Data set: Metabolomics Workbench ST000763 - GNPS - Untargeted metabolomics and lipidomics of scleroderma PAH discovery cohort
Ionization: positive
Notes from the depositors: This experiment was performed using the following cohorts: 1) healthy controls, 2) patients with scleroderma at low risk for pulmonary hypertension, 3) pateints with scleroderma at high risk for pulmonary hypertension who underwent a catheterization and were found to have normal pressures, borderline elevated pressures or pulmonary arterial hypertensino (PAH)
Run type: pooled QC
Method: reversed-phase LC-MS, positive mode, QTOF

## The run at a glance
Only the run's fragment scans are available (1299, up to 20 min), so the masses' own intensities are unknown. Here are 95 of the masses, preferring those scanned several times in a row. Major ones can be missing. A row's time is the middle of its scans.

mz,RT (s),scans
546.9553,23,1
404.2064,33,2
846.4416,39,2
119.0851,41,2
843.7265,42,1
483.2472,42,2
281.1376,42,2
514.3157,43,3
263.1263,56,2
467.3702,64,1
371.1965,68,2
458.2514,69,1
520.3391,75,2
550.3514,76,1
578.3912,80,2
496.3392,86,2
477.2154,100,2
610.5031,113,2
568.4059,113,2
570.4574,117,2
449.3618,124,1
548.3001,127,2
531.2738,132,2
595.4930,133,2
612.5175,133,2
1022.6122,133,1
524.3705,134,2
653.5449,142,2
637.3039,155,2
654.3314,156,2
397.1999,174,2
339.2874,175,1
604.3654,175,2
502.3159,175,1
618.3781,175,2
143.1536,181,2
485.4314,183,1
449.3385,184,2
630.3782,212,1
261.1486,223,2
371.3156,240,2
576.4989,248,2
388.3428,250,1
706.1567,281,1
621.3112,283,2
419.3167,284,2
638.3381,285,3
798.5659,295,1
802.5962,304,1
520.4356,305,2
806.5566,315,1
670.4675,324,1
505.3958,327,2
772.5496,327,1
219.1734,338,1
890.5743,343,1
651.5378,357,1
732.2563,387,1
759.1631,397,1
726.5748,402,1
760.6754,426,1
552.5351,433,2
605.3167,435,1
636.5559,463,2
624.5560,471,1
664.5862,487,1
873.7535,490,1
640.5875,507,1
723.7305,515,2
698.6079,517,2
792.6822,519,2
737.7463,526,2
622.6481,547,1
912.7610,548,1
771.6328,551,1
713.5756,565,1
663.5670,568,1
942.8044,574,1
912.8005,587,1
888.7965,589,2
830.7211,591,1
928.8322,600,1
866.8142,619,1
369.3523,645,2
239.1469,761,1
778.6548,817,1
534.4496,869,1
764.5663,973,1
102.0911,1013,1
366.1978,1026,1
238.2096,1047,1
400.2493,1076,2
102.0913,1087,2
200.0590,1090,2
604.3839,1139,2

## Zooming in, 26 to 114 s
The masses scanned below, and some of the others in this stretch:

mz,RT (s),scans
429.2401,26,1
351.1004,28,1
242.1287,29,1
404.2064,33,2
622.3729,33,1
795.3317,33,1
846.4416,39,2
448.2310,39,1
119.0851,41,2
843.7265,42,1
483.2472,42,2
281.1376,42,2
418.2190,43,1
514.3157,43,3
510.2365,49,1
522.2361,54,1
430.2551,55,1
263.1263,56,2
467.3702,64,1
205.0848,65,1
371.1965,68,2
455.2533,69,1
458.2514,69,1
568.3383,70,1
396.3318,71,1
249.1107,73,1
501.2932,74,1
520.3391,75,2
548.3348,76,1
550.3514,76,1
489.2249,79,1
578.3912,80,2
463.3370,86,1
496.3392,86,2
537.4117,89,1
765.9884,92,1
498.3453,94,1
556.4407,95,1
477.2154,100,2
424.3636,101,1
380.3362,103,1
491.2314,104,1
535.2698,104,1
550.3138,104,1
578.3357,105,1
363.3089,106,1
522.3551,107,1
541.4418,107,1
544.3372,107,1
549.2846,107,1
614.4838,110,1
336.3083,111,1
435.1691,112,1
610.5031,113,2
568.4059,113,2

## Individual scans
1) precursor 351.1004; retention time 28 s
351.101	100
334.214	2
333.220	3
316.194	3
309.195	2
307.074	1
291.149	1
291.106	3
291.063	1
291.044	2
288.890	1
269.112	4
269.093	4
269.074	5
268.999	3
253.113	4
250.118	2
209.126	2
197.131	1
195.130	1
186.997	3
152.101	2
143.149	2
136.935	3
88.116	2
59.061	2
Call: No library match. Tentative formulas, best first: C16H19N2O5S+, score 0.19. Low-mass fragments fit 59.061 C2H7N2+.

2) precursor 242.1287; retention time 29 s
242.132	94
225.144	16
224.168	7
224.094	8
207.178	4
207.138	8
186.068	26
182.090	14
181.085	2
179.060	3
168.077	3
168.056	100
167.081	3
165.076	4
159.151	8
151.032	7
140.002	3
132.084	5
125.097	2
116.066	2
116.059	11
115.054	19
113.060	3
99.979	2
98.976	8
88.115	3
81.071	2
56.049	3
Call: Composition C13H21ClNO+; not identified further. A better scan would help confirm this.

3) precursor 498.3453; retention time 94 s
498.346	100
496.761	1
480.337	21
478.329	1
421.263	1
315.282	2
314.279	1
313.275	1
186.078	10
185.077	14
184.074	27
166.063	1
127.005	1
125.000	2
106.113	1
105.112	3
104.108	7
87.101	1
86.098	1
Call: Best ion formula, uncertain: C24H51NO7P+. The selected precursor is its M+2 isotope peak.

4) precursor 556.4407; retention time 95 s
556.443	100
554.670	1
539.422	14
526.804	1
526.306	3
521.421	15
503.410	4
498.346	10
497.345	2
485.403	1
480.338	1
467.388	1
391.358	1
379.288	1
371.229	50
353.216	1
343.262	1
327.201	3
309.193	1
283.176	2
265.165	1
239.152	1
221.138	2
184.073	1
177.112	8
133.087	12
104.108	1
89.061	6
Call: [M+NH4]+ of C28H58O9; a weak lead is Octaethylene glycol monododecyl ether, CCCCCCCCCCCCOCCOCCOCCOCCOCCOCCOCCOCCO or something close to it. Likely class: Organooxygen compounds.
Assigned peaks: 89.061 = C4H9O2+; 133.087 = C6H13O3+; 177.112 = C8H17O4+; 221.138 = C10H21O5+; 327.201 = C14H31O8+; 371.229 = C16H35O9+ loss of C12H27N; 556.443 = C28H62NO9+ precursor

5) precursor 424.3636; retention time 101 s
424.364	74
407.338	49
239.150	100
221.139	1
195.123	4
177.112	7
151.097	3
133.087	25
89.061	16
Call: Likely Laureth-5, CCCCCCCCCCCCOCCOCCOCCOCCOCCO or a close isomer (C22H46O6, [M+NH4]+). Likely class: Organooxygen compounds.
Assigned peaks: 239.150 = C10H23O6+ loss of C12H27N; 407.338 = C22H47O6+ loss of NH3; 424.364 = C22H50NO6+ precursor

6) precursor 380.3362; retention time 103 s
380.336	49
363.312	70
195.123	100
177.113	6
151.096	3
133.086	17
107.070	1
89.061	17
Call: Likely 3,6,9,12-Tetraoxatetracosan-1-ol, CCCCCCCCCCCCOCCOCCOCCOCCO or a close isomer (C20H42O5, [M+NH4]+). Likely class: Organooxygen compounds.
Assigned peaks: 195.123 = C8H19O5+ loss of C12H27N; 363.312 = C20H43O5+ loss of NH3; 380.336 = C20H46NO5+ precursor

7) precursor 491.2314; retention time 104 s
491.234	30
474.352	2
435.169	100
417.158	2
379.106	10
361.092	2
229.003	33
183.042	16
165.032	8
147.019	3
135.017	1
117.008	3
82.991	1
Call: Best ion formula, uncertain: C23H41O7P2+. Likely class: Benzene and substituted derivatives.
Assigned peaks: 165.032 = C5H10O4P+; 229.003 = C5H11O6P2+; 379.106 = C15H25O7P2+ loss of C8H16; 435.169 = C19H33O7P2+ loss of C4H8; 491.234 = C23H41O7P2+ precursor

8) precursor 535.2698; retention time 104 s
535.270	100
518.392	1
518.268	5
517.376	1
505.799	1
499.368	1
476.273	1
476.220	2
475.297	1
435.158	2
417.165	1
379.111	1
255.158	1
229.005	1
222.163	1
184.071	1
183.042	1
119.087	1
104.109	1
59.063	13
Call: Best ion formula, uncertain: C30H40NaO7+. A better scan would help confirm this.

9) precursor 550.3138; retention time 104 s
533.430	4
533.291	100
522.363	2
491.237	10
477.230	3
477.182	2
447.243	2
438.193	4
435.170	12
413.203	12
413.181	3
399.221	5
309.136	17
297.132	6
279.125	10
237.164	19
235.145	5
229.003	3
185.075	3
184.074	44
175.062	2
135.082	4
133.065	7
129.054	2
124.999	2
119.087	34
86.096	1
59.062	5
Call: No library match. No confident formula. Mass differences fit NH3 to 533.291. Low-mass fragments fit 119.087 C9H11+.

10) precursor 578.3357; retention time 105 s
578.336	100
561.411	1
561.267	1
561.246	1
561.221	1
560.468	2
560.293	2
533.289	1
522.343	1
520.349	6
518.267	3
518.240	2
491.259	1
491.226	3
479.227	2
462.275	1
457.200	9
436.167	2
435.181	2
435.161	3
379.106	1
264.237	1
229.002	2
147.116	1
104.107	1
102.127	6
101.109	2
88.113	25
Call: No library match. No confident formula. Low-mass fragments fit 104.107 C5H14NO+, 102.127 C6H16N+, 88.113 C5H14N+.

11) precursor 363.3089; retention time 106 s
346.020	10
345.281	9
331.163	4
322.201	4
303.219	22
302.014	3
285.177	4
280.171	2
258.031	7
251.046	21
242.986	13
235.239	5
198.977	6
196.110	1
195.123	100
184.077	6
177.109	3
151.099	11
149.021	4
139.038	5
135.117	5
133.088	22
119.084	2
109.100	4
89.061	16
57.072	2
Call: Appears at about the same time as scan 6, and the two masses fit one molecule, C20H42O5, as [M+NH4]+ there and [M+H]+ here. [M+H]+ of C20H42O5; a weak lead is 3,6,9,12-Tetraoxatetracosan-1-ol, CCCCCCCCCCCCOCCOCCOCCOCCO or something close to it. A better scan would help confirm this.
Assigned peaks: 135.117 = C10H15+; 195.123 = C8H19O5+ loss of C12H24
Ranked candidates for C20H42O5 [M+H]+: 40% 3,6,9,12-Tetraoxatetracosan-1-ol, CCCCCCCCCCCCOCCOCCOCCOCCO; 3% 2-[2-[2-(2-dodecan-5-yloxyethoxy)ethoxy]ethoxy]ethanol, CCCCCCCC(CCCC)OCCOCCOCCOCCO; 3% 2-[2-[2-[2-(3-methylundecoxy)ethoxy]ethoxy]ethoxy]ethanol, CCCCCCCCC(C)CCOCCOCCOCCOCCO; 3% 2-[2-[2-[2-(2-methylundecoxy)ethoxy]ethoxy]ethoxy]ethanol, CCCCCCCCCC(C)COCCOCCOCCOCCO; 3% 2-[2-[2-(2-dodecan-2-yloxyethoxy)ethoxy]ethoxy]ethanol, CCCCCCCCCCC(C)OCCOCCOCCOCCO; 48% none of these

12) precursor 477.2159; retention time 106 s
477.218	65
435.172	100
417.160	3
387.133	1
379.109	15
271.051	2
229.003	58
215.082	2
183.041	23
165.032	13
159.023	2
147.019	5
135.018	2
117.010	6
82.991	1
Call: Best ion formula, uncertain: C22H39O7P2+. Likely class: Benzene and substituted derivatives.
Assigned peaks: 165.032 = C5H10O4P+; 229.003 = C5H11O6P2+; 379.109 = C15H25O7P2+ loss of C7H14; 435.172 = C19H33O7P2+ loss of C3H6; 477.218 = C22H39O7P2+ precursor

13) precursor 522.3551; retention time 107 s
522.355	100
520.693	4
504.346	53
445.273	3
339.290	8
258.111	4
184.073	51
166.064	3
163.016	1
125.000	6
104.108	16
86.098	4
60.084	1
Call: [M+H]+ of LPC 18:1, C26H52NO7P (rule-based lipid annotation).
Assigned peaks: 104.108 = C5H14NO+; 125.000 = C2H6O4P+; 166.064 = C5H13NO3P+; 184.073 = C5H15NO4P+; 258.111 = C8H21NO6P+; 339.290 = C21H39O3+ loss of C5H14NO4P; 445.273 = C23H42O6P+; 504.346 = C26H51NO6P+ loss of H2O; 522.355 = C26H53NO7P+ precursor

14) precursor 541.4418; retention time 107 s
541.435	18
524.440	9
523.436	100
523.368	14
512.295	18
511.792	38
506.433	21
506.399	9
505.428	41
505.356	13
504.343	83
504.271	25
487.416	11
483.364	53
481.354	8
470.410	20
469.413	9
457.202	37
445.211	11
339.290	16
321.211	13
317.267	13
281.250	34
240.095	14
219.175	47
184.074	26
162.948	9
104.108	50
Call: Best ion formula, uncertain: C32H61O6+. A better scan would help confirm this.

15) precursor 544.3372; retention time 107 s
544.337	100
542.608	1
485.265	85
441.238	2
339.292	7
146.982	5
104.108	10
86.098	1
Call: Appears at about the same time as scan 13, and the two masses fit one molecule, C26H52NO7P, as [M+H]+ there and [M+Na]+ here. A weak lead: LPC 18:1, C26H52NO7P, [M+Na]+. This ion alone may not settle the call.
Assigned peaks: 104.108 = C5H14NO+; 146.982 = C2H5NaO4P+; 339.292 = C21H39O3+; 485.265 = C23H43NaO7P+ loss of C3H9N; 544.337 = C26H52NNaO7P+ precursor

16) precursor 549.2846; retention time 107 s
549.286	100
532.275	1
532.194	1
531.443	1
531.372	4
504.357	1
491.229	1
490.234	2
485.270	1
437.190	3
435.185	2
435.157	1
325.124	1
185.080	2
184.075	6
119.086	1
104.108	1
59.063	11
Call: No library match. No confident formula. Mass differences fit CH2O2 + H2O to 485.270. Low-mass fragments fit 104.108 C5H14NO+.

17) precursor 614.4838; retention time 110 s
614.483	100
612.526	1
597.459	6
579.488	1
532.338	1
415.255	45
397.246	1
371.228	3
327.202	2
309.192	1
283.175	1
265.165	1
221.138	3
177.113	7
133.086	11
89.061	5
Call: C31H68NO10+; most likely C31H64O10 as [M+NH4]+. No structure assigned.
Assigned peaks: 89.061 = C4H9O2+; 133.086 = C6H13O3+; 177.113 = C8H17O4+; 221.138 = C10H21O5+; 371.228 = C16H35O9+; 415.255 = C18H39O10+ loss of C13H29N; 597.459 = C31H65O10+ loss of NH3; 614.483 = C31H68NO10+ precursor
Ranked candidates for C31H64O10 [M+NH4]+: 5% CCCCCCCCCCCCCOCCOCCOCCOCCOCCOCCOCCOCCOCCO; 5% CCCCCCCC(CCCCC)OCCOCCOCCOCCOCCOCCOCCOCCOCCO; 3% CCCCCCCCCCCC(C)OCCOCCOCCOCCOCCOCCOCCOCCOCCO (in silico); 87% none of these

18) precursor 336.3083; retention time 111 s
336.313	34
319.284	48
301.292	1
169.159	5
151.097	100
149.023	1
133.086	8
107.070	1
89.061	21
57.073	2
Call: [M+NH4]+ of C18H38O4; a weak lead is Triethylene Glycol Monododecyl Ether, CCCCCCCCCCCCOCCOCCOCCO or something close to it. Likely class: Organooxygen compounds.
Assigned peaks: 151.097 = C6H15O4+ loss of C12H27N; 169.159 = C11H21O+; 319.284 = C18H39O4+ loss of NH3; 336.313 = C18H42NO4+ precursor

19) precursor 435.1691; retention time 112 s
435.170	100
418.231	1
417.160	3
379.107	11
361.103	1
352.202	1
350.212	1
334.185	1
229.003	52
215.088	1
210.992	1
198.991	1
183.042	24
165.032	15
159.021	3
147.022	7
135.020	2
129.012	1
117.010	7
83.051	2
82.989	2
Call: C19H33O7P2+; most likely C19H32O7P2 as [M+H]+. No structure assigned.
Assigned peaks: 147.022 = C5H8O3P+; 159.021 = C6H8O3P+; 165.032 = C5H10O4P+; 229.003 = C5H11O6P2+; 379.107 = C15H25O7P2+ loss of C4H8; 417.160 = C19H31O6P2+ loss of H2O; 435.170 = C19H33O7P2+ precursor
Ranked candidates for C19H32O7P2 [M+H]+: 18% CC(C)(C)c1ccc(OP2OCC(CO)(COP(O)O)CO2)c(C(C)(C)C)c1 (in silico); 82% none of these

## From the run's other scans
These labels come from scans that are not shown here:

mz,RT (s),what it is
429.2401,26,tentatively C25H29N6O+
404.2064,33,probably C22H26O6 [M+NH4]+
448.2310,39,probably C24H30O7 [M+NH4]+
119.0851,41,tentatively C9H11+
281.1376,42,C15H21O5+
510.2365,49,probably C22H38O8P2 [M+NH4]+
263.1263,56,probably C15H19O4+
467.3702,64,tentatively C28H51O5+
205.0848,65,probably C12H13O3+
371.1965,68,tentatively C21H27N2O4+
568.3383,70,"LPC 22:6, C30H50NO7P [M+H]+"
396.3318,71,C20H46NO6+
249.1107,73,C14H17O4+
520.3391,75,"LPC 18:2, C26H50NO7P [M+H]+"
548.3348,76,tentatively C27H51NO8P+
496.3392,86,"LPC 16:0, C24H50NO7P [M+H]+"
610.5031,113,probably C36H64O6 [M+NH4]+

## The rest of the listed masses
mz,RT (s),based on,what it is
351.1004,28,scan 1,unlabelled
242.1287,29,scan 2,probably C13H21ClNO+
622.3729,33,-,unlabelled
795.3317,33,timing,probably [2M+Na]+ of the molecule that gives 404.2064 (C22H26O6)
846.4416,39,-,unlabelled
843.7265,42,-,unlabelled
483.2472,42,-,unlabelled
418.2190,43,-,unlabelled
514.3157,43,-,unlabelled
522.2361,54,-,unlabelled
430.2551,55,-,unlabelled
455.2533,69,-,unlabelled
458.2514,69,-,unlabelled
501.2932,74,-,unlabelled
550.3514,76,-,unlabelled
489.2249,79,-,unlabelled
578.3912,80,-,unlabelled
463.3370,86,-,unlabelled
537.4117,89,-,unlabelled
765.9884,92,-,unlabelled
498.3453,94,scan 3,perhaps an isotope peak of C24H51NO7P+
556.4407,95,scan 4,"tentatively Octaethylene glycol monododecyl ether or an isomer, C28H58O9 [M+NH4]+, usually a lab contaminant"
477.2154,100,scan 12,tentatively C22H39O7P2+
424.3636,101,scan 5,"likely Laureth-5 or an isomer, C22H46O6 [M+NH4]+, usually a lab contaminant"
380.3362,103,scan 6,"likely 3,6,9,12-Tetraoxatetracosan-1-ol or an isomer, C20H42O5 [M+NH4]+, usually a lab contaminant"
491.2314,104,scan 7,tentatively C23H41O7P2+
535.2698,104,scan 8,tentatively C30H40NaO7+
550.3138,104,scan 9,unlabelled
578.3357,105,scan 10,unlabelled
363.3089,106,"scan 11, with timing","probably [M+H]+ of the molecule that gives 380.3362 (likely 3,6,9,12-Tetraoxatetracosan-1-ol or an isomer), usually a lab contaminant"
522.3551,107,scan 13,"LPC 18:1, C26H52NO7P [M+H]+"
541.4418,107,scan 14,tentatively C32H61O6+
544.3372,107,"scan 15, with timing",probably [M+Na]+ of the molecule that gives 522.3551 (LPC 18:1)
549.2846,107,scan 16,unlabelled
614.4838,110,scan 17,"probably C31H64O10 [M+NH4]+, in a PEG-type series, so probably a contaminant"
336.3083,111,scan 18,"tentatively Triethylene Glycol Monododecyl Ether or an isomer, C18H38O4 [M+NH4]+, usually a lab contaminant"
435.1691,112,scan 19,probably C19H32O7P2 [M+H]+
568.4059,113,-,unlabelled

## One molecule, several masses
- At 33 s, 2 masses probably come from one molecule, C22H26O6: 404.2064 [M+NH4]+ and 795.3317 [2M+Na]+.
- At 103 s, 2 masses probably come from one molecule, likely 3,6,9,12-Tetraoxatetracosan-1-ol or an isomer (C20H42O5), usually a lab contaminant: 380.3362 [M+NH4]+ and 363.3089 [M+H]+.
- At 107 s, 2 masses probably come from one molecule, LPC 18:1 (C26H52NO7P): 522.3551 [M+H]+ and 544.3372 [M+Na]+.